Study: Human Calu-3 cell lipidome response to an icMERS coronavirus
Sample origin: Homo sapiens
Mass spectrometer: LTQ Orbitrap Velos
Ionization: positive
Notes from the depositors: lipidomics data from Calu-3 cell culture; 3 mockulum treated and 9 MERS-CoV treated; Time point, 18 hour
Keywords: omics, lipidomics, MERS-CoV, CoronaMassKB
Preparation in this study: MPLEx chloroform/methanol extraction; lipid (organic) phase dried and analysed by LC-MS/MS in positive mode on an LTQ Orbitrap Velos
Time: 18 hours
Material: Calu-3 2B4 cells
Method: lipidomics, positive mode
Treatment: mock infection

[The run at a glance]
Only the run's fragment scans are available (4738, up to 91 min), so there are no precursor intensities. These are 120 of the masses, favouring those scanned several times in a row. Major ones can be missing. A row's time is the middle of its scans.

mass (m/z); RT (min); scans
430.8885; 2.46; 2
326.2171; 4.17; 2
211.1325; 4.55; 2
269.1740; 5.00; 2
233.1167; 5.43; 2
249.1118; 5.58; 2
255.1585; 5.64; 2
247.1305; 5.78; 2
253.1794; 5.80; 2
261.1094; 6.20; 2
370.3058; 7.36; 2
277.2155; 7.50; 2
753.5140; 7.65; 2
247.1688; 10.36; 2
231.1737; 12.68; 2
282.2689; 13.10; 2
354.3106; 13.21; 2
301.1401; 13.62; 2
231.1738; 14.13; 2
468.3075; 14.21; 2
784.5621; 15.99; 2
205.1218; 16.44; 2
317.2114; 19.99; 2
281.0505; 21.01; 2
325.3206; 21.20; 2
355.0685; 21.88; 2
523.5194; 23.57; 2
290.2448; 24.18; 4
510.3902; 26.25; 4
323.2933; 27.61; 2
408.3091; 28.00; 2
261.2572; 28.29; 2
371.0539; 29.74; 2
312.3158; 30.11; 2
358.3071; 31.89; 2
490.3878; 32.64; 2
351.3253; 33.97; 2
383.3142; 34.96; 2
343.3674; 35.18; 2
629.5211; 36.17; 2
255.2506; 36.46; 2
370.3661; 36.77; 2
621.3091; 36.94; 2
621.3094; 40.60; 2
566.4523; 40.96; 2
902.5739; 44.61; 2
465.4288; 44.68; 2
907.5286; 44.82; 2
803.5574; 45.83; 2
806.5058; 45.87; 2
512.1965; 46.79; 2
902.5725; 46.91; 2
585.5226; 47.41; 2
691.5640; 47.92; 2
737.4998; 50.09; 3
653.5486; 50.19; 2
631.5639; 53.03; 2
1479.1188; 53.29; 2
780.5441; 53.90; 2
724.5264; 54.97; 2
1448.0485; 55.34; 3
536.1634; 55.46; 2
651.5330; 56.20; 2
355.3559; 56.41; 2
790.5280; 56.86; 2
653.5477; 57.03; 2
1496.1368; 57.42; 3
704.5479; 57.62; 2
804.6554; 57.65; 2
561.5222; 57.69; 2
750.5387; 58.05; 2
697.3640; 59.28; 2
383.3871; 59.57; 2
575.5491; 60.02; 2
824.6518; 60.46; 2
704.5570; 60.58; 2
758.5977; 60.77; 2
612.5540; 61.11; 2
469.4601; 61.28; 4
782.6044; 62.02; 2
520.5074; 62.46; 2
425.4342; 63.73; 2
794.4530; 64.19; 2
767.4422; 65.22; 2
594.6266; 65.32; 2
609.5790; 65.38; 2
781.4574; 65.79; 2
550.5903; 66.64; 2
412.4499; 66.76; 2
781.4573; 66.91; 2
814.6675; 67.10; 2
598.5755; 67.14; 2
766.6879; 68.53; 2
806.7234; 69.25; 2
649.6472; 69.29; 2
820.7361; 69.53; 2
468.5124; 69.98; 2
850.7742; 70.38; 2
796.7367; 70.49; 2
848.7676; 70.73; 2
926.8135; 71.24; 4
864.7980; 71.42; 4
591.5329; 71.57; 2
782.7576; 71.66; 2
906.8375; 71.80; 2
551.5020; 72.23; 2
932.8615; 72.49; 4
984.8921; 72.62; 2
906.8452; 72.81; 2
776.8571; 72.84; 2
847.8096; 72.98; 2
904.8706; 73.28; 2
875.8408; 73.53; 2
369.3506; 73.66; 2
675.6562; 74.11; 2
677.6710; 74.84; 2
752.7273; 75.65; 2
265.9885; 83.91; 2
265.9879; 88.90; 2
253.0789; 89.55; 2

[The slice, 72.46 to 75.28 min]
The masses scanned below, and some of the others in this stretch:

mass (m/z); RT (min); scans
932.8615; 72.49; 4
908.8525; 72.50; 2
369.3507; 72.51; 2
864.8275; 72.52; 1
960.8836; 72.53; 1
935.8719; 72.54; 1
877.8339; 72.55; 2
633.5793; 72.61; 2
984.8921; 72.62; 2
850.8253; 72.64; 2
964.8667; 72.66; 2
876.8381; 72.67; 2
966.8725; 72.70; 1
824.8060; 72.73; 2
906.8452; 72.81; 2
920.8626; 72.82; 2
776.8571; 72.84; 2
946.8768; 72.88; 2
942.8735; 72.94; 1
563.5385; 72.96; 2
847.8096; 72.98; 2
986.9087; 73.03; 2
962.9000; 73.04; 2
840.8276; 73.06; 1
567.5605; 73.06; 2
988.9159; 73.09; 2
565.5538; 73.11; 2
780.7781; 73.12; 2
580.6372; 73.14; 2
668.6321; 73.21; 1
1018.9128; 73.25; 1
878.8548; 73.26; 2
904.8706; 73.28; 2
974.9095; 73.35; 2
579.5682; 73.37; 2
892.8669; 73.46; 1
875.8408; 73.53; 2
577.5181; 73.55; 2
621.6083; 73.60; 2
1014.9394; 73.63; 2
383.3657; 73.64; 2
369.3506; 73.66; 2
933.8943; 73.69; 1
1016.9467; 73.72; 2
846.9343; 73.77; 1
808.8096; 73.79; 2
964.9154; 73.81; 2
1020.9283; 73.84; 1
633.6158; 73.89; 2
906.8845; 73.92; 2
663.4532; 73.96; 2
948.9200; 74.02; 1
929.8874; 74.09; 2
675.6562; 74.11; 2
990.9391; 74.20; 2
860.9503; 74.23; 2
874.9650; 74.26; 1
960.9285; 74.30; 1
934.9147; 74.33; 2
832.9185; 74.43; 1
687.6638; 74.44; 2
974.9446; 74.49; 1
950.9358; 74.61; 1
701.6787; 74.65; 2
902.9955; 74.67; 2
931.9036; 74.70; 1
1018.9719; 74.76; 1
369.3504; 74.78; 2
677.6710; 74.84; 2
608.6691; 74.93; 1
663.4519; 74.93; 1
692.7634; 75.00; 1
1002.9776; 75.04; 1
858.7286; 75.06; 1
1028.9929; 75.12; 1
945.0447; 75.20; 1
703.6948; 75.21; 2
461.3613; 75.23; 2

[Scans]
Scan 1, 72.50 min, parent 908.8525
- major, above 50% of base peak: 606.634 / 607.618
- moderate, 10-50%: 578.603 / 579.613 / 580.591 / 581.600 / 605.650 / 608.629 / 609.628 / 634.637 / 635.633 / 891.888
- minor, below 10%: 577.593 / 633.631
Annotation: Tentative composition C57H112NO6+. The selected precursor is its M+2 isotope peak.

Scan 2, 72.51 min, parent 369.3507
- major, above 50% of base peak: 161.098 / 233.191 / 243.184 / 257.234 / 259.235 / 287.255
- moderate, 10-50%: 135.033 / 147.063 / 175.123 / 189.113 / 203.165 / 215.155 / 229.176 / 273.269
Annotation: Composition C27H45+; not identified further. This scan alone may not settle the call. Much of the strong signal is not assigned to this ion.

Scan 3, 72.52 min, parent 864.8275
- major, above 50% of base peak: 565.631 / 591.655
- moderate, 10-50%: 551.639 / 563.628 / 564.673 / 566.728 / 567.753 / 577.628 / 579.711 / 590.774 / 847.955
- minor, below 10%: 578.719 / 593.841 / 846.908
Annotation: Tentative composition C55H108NO5+. The selected precursor is its M+2 isotope peak.

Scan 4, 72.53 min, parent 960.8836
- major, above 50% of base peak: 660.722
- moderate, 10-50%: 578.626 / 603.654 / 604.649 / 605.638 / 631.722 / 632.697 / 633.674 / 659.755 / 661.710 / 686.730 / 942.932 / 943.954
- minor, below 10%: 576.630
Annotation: Tentative composition C61H116NO6+. The selected precursor is its M+2 isotope peak.

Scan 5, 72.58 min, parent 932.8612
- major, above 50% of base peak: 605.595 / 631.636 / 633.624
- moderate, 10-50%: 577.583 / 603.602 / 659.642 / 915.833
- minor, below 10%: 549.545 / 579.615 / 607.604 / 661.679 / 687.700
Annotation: Tentative composition C59H114NO6+. This scan alone may not settle the call.

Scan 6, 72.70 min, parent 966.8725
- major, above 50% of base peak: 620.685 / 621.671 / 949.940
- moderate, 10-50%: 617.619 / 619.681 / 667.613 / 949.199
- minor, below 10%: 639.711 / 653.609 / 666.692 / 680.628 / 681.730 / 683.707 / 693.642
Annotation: Tentative composition C63H114NO5+. The selected precursor is its M+2 isotope peak.

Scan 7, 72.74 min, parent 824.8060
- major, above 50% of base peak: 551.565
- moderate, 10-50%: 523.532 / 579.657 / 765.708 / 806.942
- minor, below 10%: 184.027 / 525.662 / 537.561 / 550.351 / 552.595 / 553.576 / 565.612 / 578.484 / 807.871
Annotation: Tentative composition C52H106NO5+. This scan alone may not settle the call. Estimated probability 0.75.
Fragment ions:
- 537.561: C36H73O2+

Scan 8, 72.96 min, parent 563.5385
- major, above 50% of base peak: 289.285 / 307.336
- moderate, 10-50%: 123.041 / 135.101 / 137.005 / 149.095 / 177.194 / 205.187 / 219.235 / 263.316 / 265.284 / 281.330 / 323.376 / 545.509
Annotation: Tentative composition C37H71O3+. Much of the strong signal is not assigned to this ion.

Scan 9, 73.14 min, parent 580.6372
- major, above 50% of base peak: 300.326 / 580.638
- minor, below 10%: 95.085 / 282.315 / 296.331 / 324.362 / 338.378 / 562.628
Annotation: Likely formula C39H81NO ([M+H]+, ion C39H82NO+). Estimated probability 0.73.
Fragment ions:
- 580.638: precursor
- 562.628: C39H80N+ loss of H2O
- 300.326: C19H42NO+

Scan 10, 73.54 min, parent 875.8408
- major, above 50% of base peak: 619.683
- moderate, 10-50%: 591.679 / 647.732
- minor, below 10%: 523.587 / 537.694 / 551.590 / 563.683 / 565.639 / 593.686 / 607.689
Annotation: Tentative composition C57H111O5+. Another ion of the same compound would help confirm this. Much of the strong signal is not assigned to this ion.

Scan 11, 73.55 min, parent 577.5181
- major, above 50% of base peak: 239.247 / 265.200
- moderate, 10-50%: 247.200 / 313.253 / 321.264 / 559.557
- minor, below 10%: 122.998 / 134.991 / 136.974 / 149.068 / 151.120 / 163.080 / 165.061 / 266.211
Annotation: Tentative composition C37H69O4+. This scan alone may not settle the call. Much of the strong signal is not assigned to this ion.

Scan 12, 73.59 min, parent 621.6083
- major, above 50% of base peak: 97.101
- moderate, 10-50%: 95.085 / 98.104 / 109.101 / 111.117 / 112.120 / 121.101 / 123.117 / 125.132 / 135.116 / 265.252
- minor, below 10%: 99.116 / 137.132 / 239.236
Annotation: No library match. Formula candidates: C43H77N2+ 0.10. By mass alone: 137.132 C10H17+, 135.116 C10H15+, 125.132 C9H17+, 123.117 C9H15+, 121.101 C9H13+, 111.117 C8H15+, 109.101 C8H13+, 99.116 C7H15+, 97.101 C7H13+, 95.085 C7H11+.

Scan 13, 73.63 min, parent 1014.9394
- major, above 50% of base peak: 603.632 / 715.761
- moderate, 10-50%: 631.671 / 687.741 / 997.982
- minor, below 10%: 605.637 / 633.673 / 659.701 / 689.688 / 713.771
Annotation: Composition C65H124NO6+; not identified further. This scan alone may not settle the call.

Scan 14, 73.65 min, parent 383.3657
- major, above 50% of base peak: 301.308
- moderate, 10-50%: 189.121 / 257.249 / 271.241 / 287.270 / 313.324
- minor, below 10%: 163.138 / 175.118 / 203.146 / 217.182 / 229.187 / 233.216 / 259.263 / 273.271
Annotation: Tentative composition C28H47+. This scan alone may not settle the call. Much of the strong signal is not assigned to this ion.

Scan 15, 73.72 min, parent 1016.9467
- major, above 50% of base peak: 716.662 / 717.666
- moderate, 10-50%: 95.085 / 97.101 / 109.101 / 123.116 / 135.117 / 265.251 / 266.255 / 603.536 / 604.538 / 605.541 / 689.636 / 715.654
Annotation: Tentative composition C65H124NO6+. The selected precursor is its M+2 isotope peak.

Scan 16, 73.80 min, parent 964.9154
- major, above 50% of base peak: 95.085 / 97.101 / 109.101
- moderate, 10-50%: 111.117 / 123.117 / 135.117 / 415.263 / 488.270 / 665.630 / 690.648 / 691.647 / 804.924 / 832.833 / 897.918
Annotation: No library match. No formula scored well. By mass alone: 135.117 C10H15+, 123.117 C9H15+, 111.117 C8H15+, 109.101 C8H13+, 97.101 C7H13+, 95.085 C7H11+.

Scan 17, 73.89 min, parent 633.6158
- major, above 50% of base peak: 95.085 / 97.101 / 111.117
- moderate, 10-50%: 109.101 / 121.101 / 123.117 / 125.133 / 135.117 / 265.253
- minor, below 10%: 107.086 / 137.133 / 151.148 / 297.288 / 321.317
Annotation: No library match. Formula candidates: C42H81O3+ 0.83. Top candidate: [M+H]+ of C42H80O3. If C42H81O3+: fragment formulas: 265.253 C18H33O+, 151.148 C11H19+, 137.133 C10H17+, 135.117 C10H15+, 125.133 C9H17+, 123.117 C9H15+, 121.101 C9H13+, 111.117 C8H15+, 109.101 C8H13+, 107.086 C8H11+, 97.101 C7H13+, 95.085 C7H11+.

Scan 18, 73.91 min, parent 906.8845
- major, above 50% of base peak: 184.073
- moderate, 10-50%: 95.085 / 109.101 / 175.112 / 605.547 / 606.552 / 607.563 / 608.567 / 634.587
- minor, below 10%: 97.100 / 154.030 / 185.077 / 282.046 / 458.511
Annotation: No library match. No formula scored well. By mass alone: 109.101 C8H13+, 97.100 C7H13+, 95.085 C7H11+.

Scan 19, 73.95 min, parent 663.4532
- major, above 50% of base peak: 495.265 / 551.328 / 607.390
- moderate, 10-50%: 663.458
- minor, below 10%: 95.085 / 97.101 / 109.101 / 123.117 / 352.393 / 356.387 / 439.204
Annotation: [M+H]+ of C42H63O4P; best candidate, uncertain: Tris(2,4-di-tert-butylphenyl)phosphate, CC(C)(C)c1ccc(OP(=O)(Oc2ccc(C(C)(C)C)cc2C(C)(C)C)Oc2ccc(C(C)(C)C)cc2C(C)(C)C)c(C(C)(C)C)c1. Estimated probability 0.53.
Ranked candidates for C42H63O4P [M+H]+:
- 0.53 Tris(2,4-di-tert-butylphenyl)phosphate, CC(C)(C)c1ccc(OP(=O)(Oc2ccc(C(C)(C)C)cc2C(C)(C)C)Oc2ccc(C(C)(C)C)cc2C(C)(C)C)c(C(C)(C)C)c1
- 0.04 tris(3,5-ditert-butylphenyl) phosphate, CC(C)(C)c1cc(OP(=O)(Oc2cc(C(C)(C)C)cc(C(C)(C)C)c2)Oc2cc(C(C)(C)C)cc(C(C)(C)C)c2)cc(C(C)(C)C)c1
- 0.43 none of these
Fragment ions:
- 663.458: precursor
- 607.390: C38H56O4P+ loss of C4H8
- 551.328: C34H48O4P+
- 495.265: C30H40O4P+
- 439.204: C26H32O4P+
- 109.101: C8H13+
- 95.085: C7H11+

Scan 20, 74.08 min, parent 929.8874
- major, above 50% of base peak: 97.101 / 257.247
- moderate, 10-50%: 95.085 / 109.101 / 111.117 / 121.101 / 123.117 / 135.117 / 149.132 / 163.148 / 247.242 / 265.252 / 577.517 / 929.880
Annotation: Likely formula C61H116O5 ([M+H]+, ion C61H117O5+). Estimated probability 0.81.
Fragment ions:
- 929.880: precursor
- 577.517: C37H69O4+
- 265.252: C18H33O+
- 257.247: C16H33O2+
- 247.242: C18H31+
- 163.148: C12H19+
- 149.132: C11H17+
- 135.117: C10H15+
- 123.117: C9H15+
- 121.101: C9H13+
- 111.117: C8H15+
- 109.101: C8H13+
- 97.101: C7H13+
- 95.085: C7H11+

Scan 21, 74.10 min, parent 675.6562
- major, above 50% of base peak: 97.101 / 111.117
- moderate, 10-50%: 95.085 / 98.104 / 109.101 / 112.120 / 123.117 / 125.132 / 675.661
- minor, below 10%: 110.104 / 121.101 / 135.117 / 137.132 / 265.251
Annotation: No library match. No formula scored well. By mass alone: 137.132 C10H17+, 135.117 C10H15+, 125.132 C9H17+, 123.117 C9H15+, 121.101 C9H13+, 111.117 C8H15+, 109.101 C8H13+, 97.101 C7H13+, 95.085 C7H11+.

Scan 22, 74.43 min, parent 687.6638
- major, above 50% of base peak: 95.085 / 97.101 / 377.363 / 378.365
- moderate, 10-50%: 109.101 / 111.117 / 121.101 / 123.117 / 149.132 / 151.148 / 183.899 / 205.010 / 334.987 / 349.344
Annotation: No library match. No formula scored well. By mass alone: 151.148 C11H19+, 149.132 C11H17+, 123.117 C9H15+, 121.101 C9H13+, 111.117 C8H15+, 109.101 C8H13+, 97.101 C7H13+, 95.085 C7H11+.

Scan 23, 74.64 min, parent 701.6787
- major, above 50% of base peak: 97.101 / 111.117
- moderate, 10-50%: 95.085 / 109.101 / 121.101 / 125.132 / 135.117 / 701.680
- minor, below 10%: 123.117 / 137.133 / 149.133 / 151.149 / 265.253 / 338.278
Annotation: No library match. Formula candidates: C47H89O3+ 0.87. Top candidate: [M+H]+ of C47H88O3. If C47H89O3+: assigned ions: 265.253 C18H33O+, 151.149 C11H19+, 149.133 C11H17+, 137.133 C10H17+, 135.117 C10H15+, 125.132 C9H17+, 123.117 C9H15+, 121.101 C9H13+, 111.117 C8H15+, 109.101 C8H13+, 97.101 C7H13+, 95.085 C7H11+.

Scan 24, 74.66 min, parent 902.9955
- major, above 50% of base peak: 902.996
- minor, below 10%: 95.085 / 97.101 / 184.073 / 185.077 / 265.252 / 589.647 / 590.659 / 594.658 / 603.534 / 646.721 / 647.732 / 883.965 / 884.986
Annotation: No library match. No formula scored well. Precursor loses H2O to 884.986. By mass alone: 97.101 C7H13+, 95.085 C7H11+.

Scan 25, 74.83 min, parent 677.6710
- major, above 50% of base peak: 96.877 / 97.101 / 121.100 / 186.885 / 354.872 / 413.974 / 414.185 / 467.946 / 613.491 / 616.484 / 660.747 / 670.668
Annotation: Likely inorganic or metal-containing ion. Estimated probability 0.65.

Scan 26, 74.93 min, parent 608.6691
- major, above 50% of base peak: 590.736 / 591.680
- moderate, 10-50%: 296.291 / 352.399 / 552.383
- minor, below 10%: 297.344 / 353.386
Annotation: Tentative composition C41H86NO+. This scan alone may not settle the call.

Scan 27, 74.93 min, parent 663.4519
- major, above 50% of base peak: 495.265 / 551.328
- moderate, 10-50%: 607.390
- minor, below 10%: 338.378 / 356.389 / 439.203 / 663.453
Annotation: [M+H]+ of C42H63O4P; best candidate, uncertain: Tris(2,4-di-tert-butylphenyl)phosphate, CC(C)(C)c1ccc(OP(=O)(Oc2ccc(C(C)(C)C)cc2C(C)(C)C)Oc2ccc(C(C)(C)C)cc2C(C)(C)C)c(C(C)(C)C)c1. Estimated probability 0.54.
Ranked candidates for C42H63O4P [M+H]+:
- 0.54 Tris(2,4-di-tert-butylphenyl)phosphate, CC(C)(C)c1ccc(OP(=O)(Oc2ccc(C(C)(C)C)cc2C(C)(C)C)Oc2ccc(C(C)(C)C)cc2C(C)(C)C)c(C(C)(C)C)c1
- 0.04 tris(3,5-ditert-butylphenyl) phosphate, CC(C)(C)c1cc(OP(=O)(Oc2cc(C(C)(C)C)cc(C(C)(C)C)c2)Oc2cc(C(C)(C)C)cc(C(C)(C)C)c2)cc(C(C)(C)C)c1
- 0.42 none of these
Fragment ions:
- 663.453: precursor
- 607.390: C38H56O4P+ loss of C4H8
- 551.328: C34H48O4P+
- 495.265: C30H40O4P+
- 439.203: C26H32O4P+

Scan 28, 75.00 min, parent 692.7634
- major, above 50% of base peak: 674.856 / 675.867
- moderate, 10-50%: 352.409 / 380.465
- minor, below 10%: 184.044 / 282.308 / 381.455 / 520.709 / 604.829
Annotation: Likely inorganic or metal-containing ion. This scan alone may not settle the call. Estimated probability 0.55.

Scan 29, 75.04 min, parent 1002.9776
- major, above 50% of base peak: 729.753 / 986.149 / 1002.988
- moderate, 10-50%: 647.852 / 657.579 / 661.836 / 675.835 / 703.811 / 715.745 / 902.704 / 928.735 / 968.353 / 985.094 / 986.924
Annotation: Tentative composition C65H128NO5+. This scan alone may not settle the call.

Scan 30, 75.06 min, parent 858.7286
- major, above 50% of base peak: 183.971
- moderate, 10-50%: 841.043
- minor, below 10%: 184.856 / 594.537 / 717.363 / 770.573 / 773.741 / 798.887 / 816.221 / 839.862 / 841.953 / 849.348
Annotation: Tentative composition C50H101NO7P+. This scan alone may not settle the call. Much of the strong signal is not assigned to this ion.

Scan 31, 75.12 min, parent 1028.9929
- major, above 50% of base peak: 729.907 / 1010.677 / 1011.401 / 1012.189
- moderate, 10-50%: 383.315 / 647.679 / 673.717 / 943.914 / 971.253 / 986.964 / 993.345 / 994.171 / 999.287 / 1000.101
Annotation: Tentative composition C67H130NO5+. This scan alone may not settle the call.

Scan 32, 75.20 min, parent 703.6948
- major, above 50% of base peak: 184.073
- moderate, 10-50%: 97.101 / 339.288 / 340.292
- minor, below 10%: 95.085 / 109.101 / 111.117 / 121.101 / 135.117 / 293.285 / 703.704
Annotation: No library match. No formula scored well. By mass alone: 111.117 C8H15+, 109.101 C8H13+, 97.101 C7H13+, 95.085 C7H11+.

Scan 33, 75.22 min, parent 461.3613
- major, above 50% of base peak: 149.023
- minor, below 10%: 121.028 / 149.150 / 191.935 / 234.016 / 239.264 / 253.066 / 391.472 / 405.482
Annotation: Tentative composition C29H49O4+. Estimated probability 0.71.
Ranked candidates for C29H48O4 [M+H]+:
- 0.18 1-O-decyl 2-O-undecyl benzene-1,2-dicarboxylate, CCCCCCCCCCCOC(=O)c1ccccc1C(=O)OCCCCCCCCCC
- 0.07 1-O-decyl 2-O-(9-methyldecyl) benzene-1,2-dicarboxylate, CCCCCCCCCCOC(=O)c1ccccc1C(=O)OCCCCCCCCC(C)C
- 0.04 CCCCCCCCCCCCCCCOC(=O)c1ccccc1C(=O)OC(CC)C(C)C
- 0.04 2-O-(8-methylnonyl) 1-O-undecyl benzene-1,2-dicarboxylate, CCCCCCCCCCCOC(=O)c1ccccc1C(=O)OCCCCCCCC(C)C
- 0.04 1-O-dodecyl 2-O-(7-methyloctyl) benzene-1,2-dicarboxylate, CCCCCCCCCCCCOC(=O)c1ccccc1C(=O)OCCCCCCC(C)C
- 0.63 none of these
Fragment ions:
- 149.023: C8H5O3+
- 121.028: C7H5O2+

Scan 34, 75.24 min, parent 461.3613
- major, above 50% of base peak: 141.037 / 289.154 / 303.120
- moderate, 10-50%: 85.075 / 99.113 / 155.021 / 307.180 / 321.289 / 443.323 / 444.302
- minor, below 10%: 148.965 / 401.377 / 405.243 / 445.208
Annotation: Tentative composition C29H49O4+. This scan alone may not settle the call. Much of the strong signal is not assigned to this ion.

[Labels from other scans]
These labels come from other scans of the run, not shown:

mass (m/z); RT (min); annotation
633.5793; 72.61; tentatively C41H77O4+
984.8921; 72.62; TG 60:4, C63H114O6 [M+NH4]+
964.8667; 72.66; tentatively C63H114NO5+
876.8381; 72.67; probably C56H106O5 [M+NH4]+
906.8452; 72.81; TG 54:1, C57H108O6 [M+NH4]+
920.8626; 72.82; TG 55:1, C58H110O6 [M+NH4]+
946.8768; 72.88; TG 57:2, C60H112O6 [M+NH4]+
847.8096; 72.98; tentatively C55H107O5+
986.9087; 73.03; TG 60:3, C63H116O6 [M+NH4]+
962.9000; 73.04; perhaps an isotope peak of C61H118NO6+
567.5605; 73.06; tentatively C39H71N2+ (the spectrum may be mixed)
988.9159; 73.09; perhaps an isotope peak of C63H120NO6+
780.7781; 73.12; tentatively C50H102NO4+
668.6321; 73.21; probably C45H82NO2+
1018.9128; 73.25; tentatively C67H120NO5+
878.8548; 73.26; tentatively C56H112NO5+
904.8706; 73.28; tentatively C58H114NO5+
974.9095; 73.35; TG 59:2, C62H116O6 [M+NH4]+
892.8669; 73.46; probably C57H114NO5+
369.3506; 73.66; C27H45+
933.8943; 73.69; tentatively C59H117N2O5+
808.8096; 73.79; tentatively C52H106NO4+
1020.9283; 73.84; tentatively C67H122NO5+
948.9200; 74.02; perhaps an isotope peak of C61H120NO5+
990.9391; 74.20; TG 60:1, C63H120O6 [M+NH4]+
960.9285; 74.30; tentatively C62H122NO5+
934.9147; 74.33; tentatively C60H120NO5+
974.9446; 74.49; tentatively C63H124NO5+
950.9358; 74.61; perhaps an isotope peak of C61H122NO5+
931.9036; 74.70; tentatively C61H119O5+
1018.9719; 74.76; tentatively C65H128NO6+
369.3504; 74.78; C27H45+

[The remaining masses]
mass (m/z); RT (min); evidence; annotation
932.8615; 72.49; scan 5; tentatively C59H114NO6+
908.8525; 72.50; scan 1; perhaps an isotope peak of C57H112NO6+
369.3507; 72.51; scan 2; probably C27H45+ (the spectrum may be mixed)
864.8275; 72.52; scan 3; perhaps an isotope peak of C55H108NO5+
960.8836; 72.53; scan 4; perhaps an isotope peak of C61H116NO6+
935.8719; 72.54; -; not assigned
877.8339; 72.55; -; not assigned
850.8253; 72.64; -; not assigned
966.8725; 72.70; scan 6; perhaps an isotope peak of C63H114NO5+
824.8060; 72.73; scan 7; tentatively C52H106NO5+
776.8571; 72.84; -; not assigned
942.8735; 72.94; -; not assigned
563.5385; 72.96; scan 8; tentatively C37H71O3+ (the spectrum may be mixed)
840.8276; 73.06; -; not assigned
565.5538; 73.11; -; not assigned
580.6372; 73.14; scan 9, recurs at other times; probably C39H81NO [M+H]+ (perhaps background, or a peak's tail)
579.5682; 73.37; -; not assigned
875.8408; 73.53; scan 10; tentatively C57H111O5+ (the spectrum may be mixed)
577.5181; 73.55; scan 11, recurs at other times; tentatively C37H69O4+ (the spectrum may be mixed) (perhaps background, or a peak's tail)
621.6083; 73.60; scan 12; not assigned
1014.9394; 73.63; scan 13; probably C65H124NO6+
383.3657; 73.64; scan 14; tentatively C28H47+ (the spectrum may be mixed)
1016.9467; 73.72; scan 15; perhaps an isotope peak of C65H124NO6+
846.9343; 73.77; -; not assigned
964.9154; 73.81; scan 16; not assigned
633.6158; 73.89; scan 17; not assigned
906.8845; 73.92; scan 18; not assigned
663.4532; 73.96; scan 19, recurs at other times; tentatively Tris(2,4-di-tert-butylphenyl)phosphate, C42H63O4P [M+H]+, usually a lab contaminant (perhaps background, or a peak's tail)
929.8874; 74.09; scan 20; probably C61H116O5 [M+H]+
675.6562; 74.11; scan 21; not assigned
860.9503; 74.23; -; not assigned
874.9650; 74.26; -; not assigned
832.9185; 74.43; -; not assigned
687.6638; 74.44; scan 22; not assigned
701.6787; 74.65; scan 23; not assigned
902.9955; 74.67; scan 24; not assigned
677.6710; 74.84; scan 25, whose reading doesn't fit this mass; not assigned
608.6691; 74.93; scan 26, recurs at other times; tentatively C41H86NO+ (perhaps background, or a peak's tail)
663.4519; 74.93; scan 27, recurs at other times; tentatively Tris(2,4-di-tert-butylphenyl)phosphate, C42H63O4P [M+H]+, usually a lab contaminant (perhaps background, or a peak's tail)
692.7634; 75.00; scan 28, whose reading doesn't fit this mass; not assigned
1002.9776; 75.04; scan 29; tentatively C65H128NO5+
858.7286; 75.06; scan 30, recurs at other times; tentatively C50H101NO7P+ (the spectrum may be mixed) (perhaps background, or a peak's tail)
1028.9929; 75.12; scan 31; tentatively C67H130NO5+
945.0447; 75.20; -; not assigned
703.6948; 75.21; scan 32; not assigned
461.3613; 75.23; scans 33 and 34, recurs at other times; tentatively C29H49O4+ (perhaps background, or a peak's tail)